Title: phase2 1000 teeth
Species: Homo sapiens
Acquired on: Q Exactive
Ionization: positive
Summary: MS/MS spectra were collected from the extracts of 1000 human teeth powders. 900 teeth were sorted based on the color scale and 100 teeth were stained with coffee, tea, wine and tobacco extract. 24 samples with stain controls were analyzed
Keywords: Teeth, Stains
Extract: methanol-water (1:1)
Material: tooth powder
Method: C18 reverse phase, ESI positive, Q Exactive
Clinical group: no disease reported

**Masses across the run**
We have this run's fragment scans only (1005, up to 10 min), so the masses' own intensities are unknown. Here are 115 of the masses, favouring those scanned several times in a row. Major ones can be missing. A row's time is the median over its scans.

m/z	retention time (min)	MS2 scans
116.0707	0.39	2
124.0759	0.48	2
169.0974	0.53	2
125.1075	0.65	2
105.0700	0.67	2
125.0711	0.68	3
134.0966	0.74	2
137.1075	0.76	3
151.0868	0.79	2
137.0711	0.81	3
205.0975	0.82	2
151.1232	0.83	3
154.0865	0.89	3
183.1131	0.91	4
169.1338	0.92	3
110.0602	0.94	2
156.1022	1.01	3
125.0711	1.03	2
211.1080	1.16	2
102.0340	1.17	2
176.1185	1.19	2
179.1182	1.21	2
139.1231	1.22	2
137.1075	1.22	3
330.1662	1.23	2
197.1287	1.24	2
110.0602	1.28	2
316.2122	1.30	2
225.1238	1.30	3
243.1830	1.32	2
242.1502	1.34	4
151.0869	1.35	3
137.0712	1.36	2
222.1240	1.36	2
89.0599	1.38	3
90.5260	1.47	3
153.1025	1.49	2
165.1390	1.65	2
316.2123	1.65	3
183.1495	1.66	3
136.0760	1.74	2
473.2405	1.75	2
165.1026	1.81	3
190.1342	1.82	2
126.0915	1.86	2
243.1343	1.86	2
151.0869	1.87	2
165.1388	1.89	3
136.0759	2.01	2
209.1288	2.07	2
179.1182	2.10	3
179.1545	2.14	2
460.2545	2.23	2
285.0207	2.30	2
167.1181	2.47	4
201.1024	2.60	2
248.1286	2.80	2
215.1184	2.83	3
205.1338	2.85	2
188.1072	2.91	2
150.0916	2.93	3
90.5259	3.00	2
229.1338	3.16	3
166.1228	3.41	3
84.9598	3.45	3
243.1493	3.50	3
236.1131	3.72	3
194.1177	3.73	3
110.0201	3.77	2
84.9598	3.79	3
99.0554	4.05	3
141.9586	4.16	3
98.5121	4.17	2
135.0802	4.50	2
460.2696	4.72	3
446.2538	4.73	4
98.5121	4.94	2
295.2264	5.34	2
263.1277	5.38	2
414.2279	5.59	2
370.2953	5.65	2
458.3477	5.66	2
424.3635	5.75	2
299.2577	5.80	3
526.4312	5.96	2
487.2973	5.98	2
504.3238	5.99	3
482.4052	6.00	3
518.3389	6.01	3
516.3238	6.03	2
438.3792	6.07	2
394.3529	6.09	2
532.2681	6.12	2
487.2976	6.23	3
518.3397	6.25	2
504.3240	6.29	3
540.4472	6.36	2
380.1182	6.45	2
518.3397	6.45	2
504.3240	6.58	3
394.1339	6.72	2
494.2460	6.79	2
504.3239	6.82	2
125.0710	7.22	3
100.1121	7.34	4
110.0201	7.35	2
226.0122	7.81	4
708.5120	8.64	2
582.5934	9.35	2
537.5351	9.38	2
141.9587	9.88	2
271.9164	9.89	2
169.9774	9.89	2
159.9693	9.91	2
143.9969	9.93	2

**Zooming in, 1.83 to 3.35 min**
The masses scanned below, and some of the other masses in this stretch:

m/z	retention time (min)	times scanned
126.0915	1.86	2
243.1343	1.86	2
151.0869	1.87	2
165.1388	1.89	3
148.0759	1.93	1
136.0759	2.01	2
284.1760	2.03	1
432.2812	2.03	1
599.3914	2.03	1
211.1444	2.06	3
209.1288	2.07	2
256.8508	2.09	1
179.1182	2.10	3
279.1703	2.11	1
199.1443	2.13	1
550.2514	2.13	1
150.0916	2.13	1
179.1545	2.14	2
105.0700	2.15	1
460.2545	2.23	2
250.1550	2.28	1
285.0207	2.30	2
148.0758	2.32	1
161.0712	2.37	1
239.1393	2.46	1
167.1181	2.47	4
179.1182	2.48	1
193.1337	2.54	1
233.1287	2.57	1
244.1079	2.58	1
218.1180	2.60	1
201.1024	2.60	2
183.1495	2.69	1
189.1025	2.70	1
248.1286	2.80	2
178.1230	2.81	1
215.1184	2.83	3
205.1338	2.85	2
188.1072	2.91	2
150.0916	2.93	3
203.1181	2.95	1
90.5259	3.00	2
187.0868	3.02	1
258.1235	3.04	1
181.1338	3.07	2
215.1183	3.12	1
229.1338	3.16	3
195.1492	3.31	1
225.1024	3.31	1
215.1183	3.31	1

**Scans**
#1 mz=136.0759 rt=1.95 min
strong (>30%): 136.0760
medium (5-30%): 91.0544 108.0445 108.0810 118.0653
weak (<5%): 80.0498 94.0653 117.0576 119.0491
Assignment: The ion is C8H10NO+. Confidence 1.00.
Peak formulas, by exact mass: 136.0760 = C8H10NO+ (precursor); 118.0653 = C8H8N+ loss of H2O; 108.0810 = C7H10N+ loss of CO; 108.0445 = C6H6NO+ loss of C2H4; 94.0653 = C6H8N+ loss of C2H2O; 91.0544 = C7H7+ loss of CH3NO; 80.0498 = C5H6N+ loss of C3H4O

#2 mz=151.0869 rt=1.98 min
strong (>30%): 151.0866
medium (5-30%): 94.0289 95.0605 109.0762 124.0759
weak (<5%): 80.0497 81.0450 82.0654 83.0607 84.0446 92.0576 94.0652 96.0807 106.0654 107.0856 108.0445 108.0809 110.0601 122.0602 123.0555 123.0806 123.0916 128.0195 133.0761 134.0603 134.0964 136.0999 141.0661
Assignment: The ion is C8H11N2O+. Confidence 1.00.
Peak formulas, by exact mass: 151.0866 = C8H11N2O+ (precursor); 134.0603 = C8H8NO+ loss of NH3; 133.0761 = C8H9N2+ loss of H2O; 124.0759 = C7H10NO+ loss of HCN; 123.0916 = C7H11N2+ loss of CO; 123.0555 = C6H7N2O+ loss of C2H4; 122.0602 = C7H8NO+ loss of CH3N; 110.0601 = C6H8NO+ loss of C2H3N; 109.0762 = C6H9N2+ loss of C2H2O; 108.0809 = C7H10N+ loss of HNCO; 108.0445 = C6H6NO+ loss of C2H5N; 106.0654 = C7H8N+ loss of CH3NO; 96.0807 = C6H10N+ loss of C2HNO; 95.0605 = C5H7N2+ loss of C3H4O; 94.0652 = C6H8N+ loss of C2H3NO; 94.0289 = C5H4NO+ loss of C3H7N; 84.0446 = C4H6NO+ loss of C4H5N; 83.0607 = C4H7N2+ loss of C4H4O; 82.0654 = C5H8N+ loss of C3H3NO; 81.0450 = C4H5N2+ loss of C4H6O; 80.0497 = C5H6N+ loss of C3H5NO

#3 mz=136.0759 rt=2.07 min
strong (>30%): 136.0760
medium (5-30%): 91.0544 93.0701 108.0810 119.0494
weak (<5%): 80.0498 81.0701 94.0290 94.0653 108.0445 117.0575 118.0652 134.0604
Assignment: The ion is C8H10NO+. Confidence 1.00.
Peak formulas, by exact mass: 136.0760 = C8H10NO+ (precursor); 119.0494 = C8H7O+ loss of NH3; 118.0652 = C8H8N+ loss of H2O; 108.0810 = C7H10N+ loss of CO; 108.0445 = C6H6NO+ loss of C2H4; 94.0653 = C6H8N+ loss of C2H2O; 94.0290 = C5H4NO+ loss of C3H6; 93.0701 = C7H9+ loss of HNCO; 91.0544 = C7H7+ loss of CH3NO; 81.0701 = C6H9+ loss of C2HNO; 80.0498 = C5H6N+ loss of C3H4O

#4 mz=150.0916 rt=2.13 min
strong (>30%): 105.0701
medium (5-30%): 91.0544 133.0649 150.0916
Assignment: The ion is C9H12NO+. Confidence 1.00.
Peak formulas, by exact mass: 150.0916 = C9H12NO+ (precursor); 133.0649 = C9H9O+ loss of NH3; 105.0701 = C8H9+ loss of CH3NO; 91.0544 = C7H7+ loss of C2H5NO

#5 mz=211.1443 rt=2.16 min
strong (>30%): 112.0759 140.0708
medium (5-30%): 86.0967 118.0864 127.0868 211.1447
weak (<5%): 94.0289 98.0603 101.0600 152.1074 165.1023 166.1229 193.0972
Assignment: Likely formula C11H18N2O2 ([M+H]+, ion C11H19N2O2+). Confidence 0.76.
Possible structures for C11H18N2O2 [M+H]+ (probability): 14% Cyclo(proline-leucine), CC(C)CC1NC(=O)C2CCCN2C1=O; 4% 3-methyl-N-(2-oxoazepan-3-yl)but-2-enamide, CC(C)=CC(=O)NC1CCCCNC1=O; 82% other
Peak formulas, by exact mass: 211.1447 = C11H19N2O2+ (precursor); 140.0708 = C7H10NO2+ loss of C4H9N; 127.0868 = C6H11N2O+ loss of C5H8O; 118.0864 = C5H12NO2+ loss of C6H7N; 112.0759 = C6H10NO+ loss of C5H9NO; 101.0600 = C5H9O2+; 86.0967 = C5H12N+

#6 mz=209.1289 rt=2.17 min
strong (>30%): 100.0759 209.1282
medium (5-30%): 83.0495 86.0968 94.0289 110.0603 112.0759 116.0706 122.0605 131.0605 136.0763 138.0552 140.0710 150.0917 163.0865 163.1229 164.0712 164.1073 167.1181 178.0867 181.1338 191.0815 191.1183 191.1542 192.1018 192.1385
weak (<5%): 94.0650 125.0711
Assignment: The ion is C11H17N2O2+. Confidence 0.98.
Peak formulas, by exact mass: 209.1282 = C11H17N2O2+ (precursor); 192.1018 = C11H14NO2+ loss of NH3; 191.1183 = C11H15N2O+ loss of H2O; 181.1338 = C10H17N2O+ loss of CO; 178.0867 = C10H12NO2+ loss of CH5N; 167.1181 = C9H15N2O+ loss of C2H2O; 164.1073 = C10H14NO+ loss of CH3NO; 164.0712 = C9H10NO2+ loss of C2H7N; 163.1229 = C10H15N2+ loss of CH2O2; 163.0865 = C9H11N2O+ loss of C2H6O; 150.0917 = C9H12NO+ loss of C2H5NO; 140.0710 = C7H10NO2+ loss of C4H7N; 138.0552 = C7H8NO2+ loss of C4H9N; 136.0763 = C8H10NO+ loss of C3H7NO; 131.0605 = C8H7N2+; 125.0711 = C6H9N2O+ loss of C5H8O; 122.0605 = C7H8NO+ loss of C4H9NO; 116.0706 = C5H10NO2+ loss of C6H7N; 112.0759 = C6H10NO+ loss of C5H7NO; 110.0603 = C6H8NO+ loss of C5H9NO; 100.0759 = C5H10NO+; 94.0650 = C6H8N+; 94.0289 = C5H4NO+; 86.0968 = C5H12N+; 83.0495 = C5H7O+

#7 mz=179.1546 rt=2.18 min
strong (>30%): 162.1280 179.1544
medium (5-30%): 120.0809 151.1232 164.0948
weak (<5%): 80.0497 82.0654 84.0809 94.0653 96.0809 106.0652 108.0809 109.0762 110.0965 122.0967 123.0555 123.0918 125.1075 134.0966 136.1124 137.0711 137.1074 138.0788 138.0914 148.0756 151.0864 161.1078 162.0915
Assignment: Likely formula C11H18N2 ([M+H]+, ion C11H19N2+). Confidence 0.88.
Peak formulas, by exact mass: 179.1544 = C11H19N2+ (precursor); 162.1280 = C11H16N+ loss of NH3; 151.1232 = C9H15N2+ loss of C2H4; 137.1074 = C8H13N2+ loss of C3H6; 136.1124 = C9H14N+ loss of C2H5N; 134.0966 = C9H12N+ loss of C2H7N; 123.0918 = C7H11N2+ loss of C4H8; 122.0967 = C8H12N+ loss of C3H7N; 120.0809 = C8H10N+ loss of C3H9N; 110.0965 = C7H12N+ loss of C4H7N; 109.0762 = C6H9N2+ loss of C5H10; 108.0809 = C7H10N+ loss of C4H9N; 106.0652 = C7H8N+ loss of C4H11N; 96.0809 = C6H10N+ loss of C5H9N; 94.0653 = C6H8N+ loss of C5H11N; 84.0809 = C5H10N+ loss of C6H9N; 82.0654 = C5H8N+ loss of C6H11N; 80.0497 = C5H6N+ loss of C6H13N

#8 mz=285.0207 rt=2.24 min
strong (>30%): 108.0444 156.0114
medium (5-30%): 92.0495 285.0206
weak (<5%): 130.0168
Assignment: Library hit: Sulfachloropyridazine; C10H9ClN4O2S; [M+H]+; Nc1ccc(S(=O)(=O)Nc2ccc(Cl)nn2)cc1. (Benzenoids / Benzene and substituted derivatives).
Peak formulas, by exact mass: 285.0206 = C10H10ClN4O2S+ (precursor); 156.0114 = C6H6NO2S+ (*S(=O)(=O)c1ccc(N)cc1); 130.0168 = C4H5ClN3+ (*Nc1ccc(Cl)nn1); 108.0444 = C6H6NO+; 92.0495 = C6H6N+ (*c1ccc(N)cc1)

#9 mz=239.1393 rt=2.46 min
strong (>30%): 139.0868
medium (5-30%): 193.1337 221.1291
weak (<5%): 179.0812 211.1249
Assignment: Likely formula C12H18N2O3 ([M+H]+, ion C12H19N2O3+). Confidence 0.87.
Peak formulas, by exact mass: 221.1291 = C12H17N2O2+ loss of H2O; 193.1337 = C11H17N2O+ loss of CH2O2; 139.0868 = C7H11N2O+

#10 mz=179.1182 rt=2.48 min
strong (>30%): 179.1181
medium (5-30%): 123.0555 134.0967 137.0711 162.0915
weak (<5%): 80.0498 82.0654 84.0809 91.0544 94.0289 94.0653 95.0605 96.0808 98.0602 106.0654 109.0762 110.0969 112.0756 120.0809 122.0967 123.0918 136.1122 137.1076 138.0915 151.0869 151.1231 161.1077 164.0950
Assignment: The ion is C10H15N2O+. Confidence 1.00.
Peak formulas, by exact mass: 179.1181 = C10H15N2O+ (precursor); 164.0950 = C9H12N2O+•; 162.0915 = C10H12NO+ loss of NH3; 161.1077 = C10H13N2+ loss of H2O; 151.1231 = C9H15N2+ loss of CO; 151.0869 = C8H11N2O+ loss of C2H4; 138.0915 = C8H12NO+ loss of C2H3N; 137.1076 = C8H13N2+ loss of C2H2O; 137.0711 = C7H9N2O+ loss of C3H6; 136.1122 = C9H14N+ loss of HNCO; 134.0967 = C9H12N+ loss of CH3NO; 123.0918 = C7H11N2+ loss of C3H4O; 123.0555 = C6H7N2O+ loss of C4H8; 122.0967 = C8H12N+ loss of C2H3NO; 120.0809 = C8H10N+ loss of C2H5NO; 112.0756 = C6H10NO+ loss of C4H5N; 110.0969 = C7H12N+ loss of C3H3NO; 109.0762 = C6H9N2+ loss of C4H6O; 106.0654 = C7H8N+ loss of C3H7NO; 98.0602 = C5H8NO+ loss of C5H7N; 96.0808 = C6H10N+ loss of C4H5NO; 95.0605 = C5H7N2+ loss of C5H8O; 94.0653 = C6H8N+ loss of C4H7NO; 94.0289 = C5H4NO+ loss of C5H11N; 91.0544 = C7H7+ loss of C3H8N2O; 84.0809 = C5H10N+ loss of C5H5NO; 82.0654 = C5H8N+ loss of C5H7NO; 80.0498 = C5H6N+ loss of C5H9NO

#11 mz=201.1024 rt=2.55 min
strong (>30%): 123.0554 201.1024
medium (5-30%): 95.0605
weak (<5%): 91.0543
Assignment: Likely formula C12H12N2O ([M+H]+, ion C12H13N2O+). Confidence 0.98.
Possible structures for C12H12N2O [M+H]+ (probability): 19% 3-benzyl-5-methyl-1H-pyrazin-2-one, Cc1c[nH]c(=O)c(Cc2ccccc2)n1; 4% Cc1cnc(Cc2ccccc2)c(=O)[nH]1 (in silico); 77% other
Peak formulas, by exact mass: 201.1024 = C12H13N2O+ (precursor); 123.0554 = C6H7N2O+ loss of C6H6; 95.0605 = C5H7N2+

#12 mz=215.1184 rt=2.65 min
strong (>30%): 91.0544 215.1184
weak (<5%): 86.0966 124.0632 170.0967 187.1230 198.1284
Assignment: Likely formula C13H14N2O ([M+H]+, ion C13H15N2O+). Confidence 0.74.
Peak formulas, by exact mass: 215.1184 = C13H15N2O+ (precursor); 187.1230 = C12H15N2+ loss of CO; 91.0544 = C7H7+

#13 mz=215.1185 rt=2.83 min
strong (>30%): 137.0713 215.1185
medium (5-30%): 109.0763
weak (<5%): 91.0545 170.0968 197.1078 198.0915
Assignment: Likely formula C13H14N2O ([M+H]+, ion C13H15N2O+). Confidence 0.96.
Possible structures for C13H14N2O [M+H]+ (probability): 36% Butrepyrazinone, Cc1nc(Cc2ccccc2)c(=O)[nH]c1C; 4% 6-benzyl-3,5-dimethyl-1H-pyrazin-2-one, Cc1nc(C)c(=O)[nH]c1Cc1ccccc1; 60% other
Peak formulas, by exact mass: 215.1185 = C13H15N2O+ (precursor); 197.1078 = C13H13N2+ loss of H2O; 170.0968 = C12H12N+ loss of CH3NO; 137.0713 = C7H9N2O+ loss of C6H6; 109.0763 = C6H9N2+; 91.0545 = C7H7+

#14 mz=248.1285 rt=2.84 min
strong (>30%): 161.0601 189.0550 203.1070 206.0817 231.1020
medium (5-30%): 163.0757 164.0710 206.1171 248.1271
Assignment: The ion is C14H18NO3+. Confidence 1.00.
Peak formulas, by exact mass: 248.1271 = C14H18NO3+ (precursor); 231.1020 = C14H15O3+ loss of NH3; 206.1171 = C12H16NO2+ loss of C2H2O; 206.0817 = C11H12NO3+ loss of C3H6; 203.1070 = C13H15O2+ loss of CH3NO; 189.0550 = C11H9O3+ loss of C3H9N; 164.0710 = C9H10NO2+ loss of C5H8O; 163.0757 = C10H11O2+ loss of C4H7NO; 161.0601 = C10H9O2+ loss of C4H9NO

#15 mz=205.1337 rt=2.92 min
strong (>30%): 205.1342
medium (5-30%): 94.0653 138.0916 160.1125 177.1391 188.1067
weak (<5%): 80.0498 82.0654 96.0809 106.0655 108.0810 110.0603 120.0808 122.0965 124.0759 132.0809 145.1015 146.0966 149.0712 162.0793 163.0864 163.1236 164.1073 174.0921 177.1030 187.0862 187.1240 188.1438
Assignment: The ion is C12H17N2O+. Confidence 0.99.
Peak formulas, by exact mass: 205.1342 = C12H17N2O+ (precursor); 188.1067 = C12H14NO+ loss of NH3; 187.1240 = C12H15N2+ loss of H2O; 177.1391 = C11H17N2+ loss of CO; 177.1030 = C10H13N2O+ loss of C2H4; 174.0921 = C11H12NO+ loss of CH5N; 164.1073 = C10H14NO+ loss of C2H3N; 163.1236 = C10H15N2+ loss of C2H2O; 163.0864 = C9H11N2O+ loss of C3H6; 162.0793 = C9H10N2O+•; 160.1125 = C11H14N+ loss of CH3NO; 149.0712 = C8H9N2O+ loss of C4H8; 146.0966 = C10H12N+ loss of C2H5NO; 145.1015 = C11H13+ loss of CH4N2O; 138.0916 = C8H12NO+ loss of C4H5N; 132.0809 = C9H10N+ loss of C3H7NO; 124.0759 = C7H10NO+ loss of C5H7N; 122.0965 = C8H12N+ loss of C4H5NO; 120.0808 = C8H10N+ loss of C4H7NO; 110.0603 = C6H8NO+ loss of C6H9N; 108.0810 = C7H10N+ loss of C5H7NO; 106.0655 = C7H8N+ loss of C5H9NO; 96.0809 = C6H10N+; 94.0653 = C6H8N+; 82.0654 = C5H8N+; 80.0498 = C5H6N+

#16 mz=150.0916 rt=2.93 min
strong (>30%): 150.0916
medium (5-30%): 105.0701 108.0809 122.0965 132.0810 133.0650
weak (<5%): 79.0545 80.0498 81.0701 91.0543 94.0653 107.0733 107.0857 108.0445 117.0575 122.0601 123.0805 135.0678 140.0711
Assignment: The ion is C9H12NO+. Confidence 1.00.
Peak formulas, by exact mass: 150.0916 = C9H12NO+ (precursor); 133.0650 = C9H9O+ loss of NH3; 132.0810 = C9H10N+ loss of H2O; 123.0805 = C8H11O+ loss of HCN; 122.0965 = C8H12N+ loss of CO; 122.0601 = C7H8NO+ loss of C2H4; 108.0809 = C7H10N+ loss of C2H2O; 108.0445 = C6H6NO+ loss of C3H6; 107.0857 = C8H11+ loss of HNCO; 105.0701 = C8H9+ loss of CH3NO; 94.0653 = C6H8N+ loss of C3H4O; 91.0543 = C7H7+ loss of C2H5NO; 81.0701 = C6H9+ loss of C3H3NO; 80.0498 = C5H6N+ loss of C4H6O; 79.0545 = C6H7+ loss of C3H5NO

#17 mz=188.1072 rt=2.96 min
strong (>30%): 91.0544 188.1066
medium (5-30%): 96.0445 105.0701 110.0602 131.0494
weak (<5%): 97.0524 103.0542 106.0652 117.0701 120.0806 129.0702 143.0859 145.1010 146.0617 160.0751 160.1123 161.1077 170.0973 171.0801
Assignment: The ion is C12H14NO+. Confidence 0.99.
Peak formulas, by exact mass: 188.1066 = C12H14NO+ (precursor); 171.0801 = C12H11O+ loss of NH3; 170.0973 = C12H12N+ loss of H2O; 160.1123 = C11H14N+ loss of CO; 145.1010 = C11H13+ loss of HNCO; 143.0859 = C11H11+ loss of CH3NO; 131.0494 = C9H7O+ loss of C3H7N; 129.0702 = C10H9+ loss of C2H5NO; 117.0701 = C9H9+ loss of C3H5NO; 110.0602 = C6H8NO+ loss of C6H6; 105.0701 = C8H9+ loss of C4H5NO; 96.0445 = C5H6NO+ loss of C7H8; 91.0544 = C7H7+ loss of C5H7NO

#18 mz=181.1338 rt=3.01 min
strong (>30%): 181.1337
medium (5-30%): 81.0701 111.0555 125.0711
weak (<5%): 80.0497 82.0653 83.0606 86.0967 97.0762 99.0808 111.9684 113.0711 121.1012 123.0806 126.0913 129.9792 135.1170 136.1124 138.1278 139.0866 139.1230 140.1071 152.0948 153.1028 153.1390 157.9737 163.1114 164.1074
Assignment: The ion is C10H17N2O+. Confidence 0.96.
Peak formulas, by exact mass: 181.1337 = C10H17N2O+ (precursor); 164.1074 = C10H14NO+ loss of NH3; 153.1390 = C9H17N2+ loss of CO; 153.1028 = C8H13N2O+ loss of C2H4; 152.0948 = C8H12N2O+•; 140.1071 = C8H14NO+ loss of C2H3N; 139.1230 = C8H15N2+ loss of C2H2O; 139.0866 = C7H11N2O+ loss of C3H6; 138.1278 = C9H16N+ loss of HNCO; 136.1124 = C9H14N+ loss of CH3NO; 126.0913 = C7H12NO+ loss of C3H5N; 125.0711 = C6H9N2O+ loss of C4H8; 123.0806 = C8H11O+ loss of C2H6N2; 121.1012 = C9H13+ loss of CH4N2O; 113.0711 = C5H9N2O+ loss of C5H8; 111.0555 = C5H7N2O+ loss of C5H10; 99.0808 = C6H11O+ loss of C4H6N2; 97.0762 = C5H9N2+ loss of C5H8O; 86.0967 = C5H12N+ loss of C5H5NO; 83.0606 = C4H7N2+ loss of C6H10O; 82.0653 = C5H8N+ loss of C5H9NO; 81.0701 = C6H9+; 80.0497 = C5H6N+

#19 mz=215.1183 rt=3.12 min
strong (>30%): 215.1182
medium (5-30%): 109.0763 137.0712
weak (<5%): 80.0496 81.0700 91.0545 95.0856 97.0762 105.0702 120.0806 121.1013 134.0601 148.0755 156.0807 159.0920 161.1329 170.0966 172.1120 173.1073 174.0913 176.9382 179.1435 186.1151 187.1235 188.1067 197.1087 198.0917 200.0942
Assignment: Likely formula C13H14N2O ([M+H]+, ion C13H15N2O+). Confidence 0.92.
Possible structures for C13H14N2O [M+H]+ (probability): 36% Butrepyrazinone, Cc1nc(Cc2ccccc2)c(=O)[nH]c1C; 4% 6-benzyl-3,5-dimethyl-1H-pyrazin-2-one, Cc1nc(C)c(=O)[nH]c1Cc1ccccc1; 60% other
Peak formulas, by exact mass: 215.1182 = C13H15N2O+ (precursor); 198.0917 = C13H12NO+ loss of NH3; 188.1067 = C12H14NO+ loss of HCN; 187.1235 = C12H15N2+ loss of CO; 174.0913 = C11H12NO+ loss of C2H3N; 173.1073 = C11H13N2+ loss of C2H2O; 172.1120 = C12H14N+ loss of HNCO; 170.0966 = C12H12N+ loss of CH3NO; 159.0920 = C10H11N2+ loss of C3H4O; 156.0807 = C11H10N+ loss of C2H5NO; 148.0755 = C9H10NO+ loss of C4H5N; 137.0712 = C7H9N2O+ loss of C6H6; 134.0601 = C8H8NO+ loss of C5H7N; 121.1013 = C9H13+ loss of C4H2N2O; 120.0806 = C8H10N+ loss of C5H5NO; 109.0763 = C6H9N2+; 105.0702 = C8H9+; 97.0762 = C5H9N2+; 95.0856 = C7H11+; 91.0545 = C7H7+; 81.0700 = C6H9+; 80.0496 = C5H6N+

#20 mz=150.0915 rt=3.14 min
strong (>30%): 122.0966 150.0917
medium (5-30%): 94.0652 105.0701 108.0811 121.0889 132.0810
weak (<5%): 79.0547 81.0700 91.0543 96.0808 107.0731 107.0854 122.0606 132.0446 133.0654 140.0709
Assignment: The ion is C9H12NO+. Confidence 1.00.
Peak formulas, by exact mass: 150.0917 = C9H12NO+ (precursor); 132.0810 = C9H10N+ loss of H2O; 122.0966 = C8H12N+ loss of CO; 122.0606 = C7H8NO+ loss of C2H4; 121.0889 = C8H11N+•; 108.0811 = C7H10N+ loss of C2H2O; 105.0701 = C8H9+ loss of CH3NO; 96.0808 = C6H10N+ loss of C3H2O; 94.0652 = C6H8N+ loss of C3H4O; 91.0543 = C7H7+ loss of C2H5NO; 81.0700 = C6H9+ loss of C3H3NO

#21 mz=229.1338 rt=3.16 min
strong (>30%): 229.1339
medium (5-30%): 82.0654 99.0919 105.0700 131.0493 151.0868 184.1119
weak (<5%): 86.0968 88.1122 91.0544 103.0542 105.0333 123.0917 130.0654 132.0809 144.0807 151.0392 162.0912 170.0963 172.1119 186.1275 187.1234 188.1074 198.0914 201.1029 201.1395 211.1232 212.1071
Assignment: Likely formula C14H16N2O ([M+H]+, ion C14H17N2O+). Confidence 0.78.
Peak formulas, by exact mass: 229.1339 = C14H17N2O+ (precursor); 212.1071 = C14H14NO+ loss of NH3; 211.1232 = C14H15N2+ loss of H2O; 201.1395 = C13H17N2+ loss of CO; 201.1029 = C12H13N2O+ loss of C2H4; 198.0914 = C13H12NO+ loss of CH5N; 188.1074 = C12H14NO+ loss of C2H3N; 187.1234 = C12H15N2+ loss of C2H2O; 186.1275 = C13H16N+ loss of HNCO; 184.1119 = C13H14N+ loss of CH3NO; 172.1119 = C12H14N+ loss of C2H3NO; 170.0963 = C12H12N+ loss of C2H5NO; 162.0912 = C10H12NO+ loss of C4H5N; 151.0868 = C8H11N2O+ loss of C6H6; 144.0807 = C10H10N+ loss of C4H7NO; 132.0809 = C9H10N+ loss of C5H7NO; 131.0493 = C9H7O+ loss of C5H10N2; 130.0654 = C9H8N+ loss of C5H9NO; 123.0917 = C7H11N2+; 105.0700 = C8H9+; 105.0333 = C7H5O+; 103.0542 = C8H7+; 99.0919 = C5H11N2+; 91.0544 = C7H7+; 86.0968 = C5H12N+; 82.0654 = C5H8N+

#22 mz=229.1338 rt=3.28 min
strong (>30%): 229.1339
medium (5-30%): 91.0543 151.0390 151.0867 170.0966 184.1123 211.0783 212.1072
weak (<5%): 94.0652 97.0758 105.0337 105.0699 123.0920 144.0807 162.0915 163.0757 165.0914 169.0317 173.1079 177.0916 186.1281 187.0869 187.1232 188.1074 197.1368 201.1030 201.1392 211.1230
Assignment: Ion formula probably C14H17N2O+. Confidence 0.81.
Peak formulas, by exact mass: 229.1339 = C14H17N2O+ (precursor); 212.1072 = C14H14NO+ loss of NH3; 211.1230 = C14H15N2+ loss of H2O; 201.1392 = C13H17N2+ loss of CO; 201.1030 = C12H13N2O+ loss of C2H4; 188.1074 = C12H14NO+ loss of C2H3N; 187.1232 = C12H15N2+ loss of C2H2O; 187.0869 = C11H11N2O+ loss of C3H6; 186.1281 = C13H16N+ loss of HNCO; 184.1123 = C13H14N+ loss of CH3NO; 173.1079 = C11H13N2+ loss of C3H4O; 170.0966 = C12H12N+ loss of C2H5NO; 162.0915 = C10H12NO+ loss of C4H5N; 151.0867 = C8H11N2O+ loss of C6H6; 144.0807 = C10H10N+ loss of C4H7NO; 123.0920 = C7H11N2+; 105.0699 = C8H9+; 105.0337 = C7H5O+; 97.0758 = C5H9N2+; 94.0652 = C6H8N+; 91.0543 = C7H7+

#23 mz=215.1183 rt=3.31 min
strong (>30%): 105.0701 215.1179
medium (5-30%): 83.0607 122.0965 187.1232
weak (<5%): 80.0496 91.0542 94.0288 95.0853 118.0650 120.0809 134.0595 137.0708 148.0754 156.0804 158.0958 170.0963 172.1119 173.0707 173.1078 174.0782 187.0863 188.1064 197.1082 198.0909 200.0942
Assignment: Likely formula C13H14N2O ([M+H]+, ion C13H15N2O+). Confidence 0.79.
Peak formulas, by exact mass: 215.1179 = C13H15N2O+ (precursor); 198.0909 = C13H12NO+ loss of NH3; 197.1082 = C13H13N2+ loss of H2O; 188.1064 = C12H14NO+ loss of HCN; 187.1232 = C12H15N2+ loss of CO; 173.1078 = C11H13N2+ loss of C2H2O; 173.0707 = C10H9N2O+ loss of C3H6; 172.1119 = C12H14N+ loss of HNCO; 170.0963 = C12H12N+ loss of CH3NO; 158.0958 = C11H12N+ loss of C2H3NO; 156.0804 = C11H10N+ loss of C2H5NO; 148.0754 = C9H10NO+ loss of C4H5N; 137.0708 = C7H9N2O+ loss of C6H6; 134.0595 = C8H8NO+ loss of C5H7N; 122.0965 = C8H12N+ loss of C5H3NO; 120.0809 = C8H10N+ loss of C5H5NO; 105.0701 = C8H9+; 94.0288 = C5H4NO+; 91.0542 = C7H7+; 83.0607 = C4H7N2+; 80.0496 = C5H6N+

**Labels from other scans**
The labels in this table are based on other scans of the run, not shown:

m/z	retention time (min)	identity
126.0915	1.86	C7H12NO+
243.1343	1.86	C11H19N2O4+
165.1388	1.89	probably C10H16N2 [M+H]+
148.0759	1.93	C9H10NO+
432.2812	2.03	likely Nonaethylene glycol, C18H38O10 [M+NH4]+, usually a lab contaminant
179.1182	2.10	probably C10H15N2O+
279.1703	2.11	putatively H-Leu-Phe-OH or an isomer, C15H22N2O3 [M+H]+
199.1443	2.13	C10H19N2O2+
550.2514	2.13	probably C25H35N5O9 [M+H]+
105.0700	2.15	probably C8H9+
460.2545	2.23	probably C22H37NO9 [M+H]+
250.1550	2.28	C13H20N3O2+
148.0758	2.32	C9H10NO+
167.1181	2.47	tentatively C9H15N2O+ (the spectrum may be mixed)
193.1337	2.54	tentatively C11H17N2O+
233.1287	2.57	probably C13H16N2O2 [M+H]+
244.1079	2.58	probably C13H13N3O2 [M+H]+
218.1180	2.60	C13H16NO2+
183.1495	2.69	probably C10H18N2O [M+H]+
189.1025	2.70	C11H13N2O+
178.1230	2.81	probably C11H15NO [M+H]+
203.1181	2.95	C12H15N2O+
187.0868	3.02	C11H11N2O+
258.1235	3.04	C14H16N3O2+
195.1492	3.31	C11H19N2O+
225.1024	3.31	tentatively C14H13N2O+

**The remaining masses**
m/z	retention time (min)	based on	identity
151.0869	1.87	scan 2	C8H11N2O+
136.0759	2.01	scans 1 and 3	C8H10NO+
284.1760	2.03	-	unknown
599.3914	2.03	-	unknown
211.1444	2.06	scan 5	probably C11H18N2O2 [M+H]+
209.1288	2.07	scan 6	C11H17N2O2+
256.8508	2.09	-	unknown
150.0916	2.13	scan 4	C9H12NO+
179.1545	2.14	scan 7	probably C11H18N2 [M+H]+
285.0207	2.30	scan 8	putatively Sulfachloropyridazine, C10H9ClN4O2S [M+H]+, often an added standard
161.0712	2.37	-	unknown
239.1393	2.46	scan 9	probably C12H18N2O3 [M+H]+
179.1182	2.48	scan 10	C10H15N2O+
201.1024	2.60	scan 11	probably C12H12N2O [M+H]+
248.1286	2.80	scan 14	C14H18NO3+
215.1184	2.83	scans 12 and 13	probably C13H14N2O [M+H]+
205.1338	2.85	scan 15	C12H17N2O+
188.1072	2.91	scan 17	C12H14NO+
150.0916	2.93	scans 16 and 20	C9H12NO+
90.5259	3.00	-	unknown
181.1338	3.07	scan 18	C10H17N2O+
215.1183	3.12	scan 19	probably C13H14N2O [M+H]+
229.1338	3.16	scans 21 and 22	probably C14H16N2O [M+H]+
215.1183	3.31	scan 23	probably C13H14N2O [M+H]+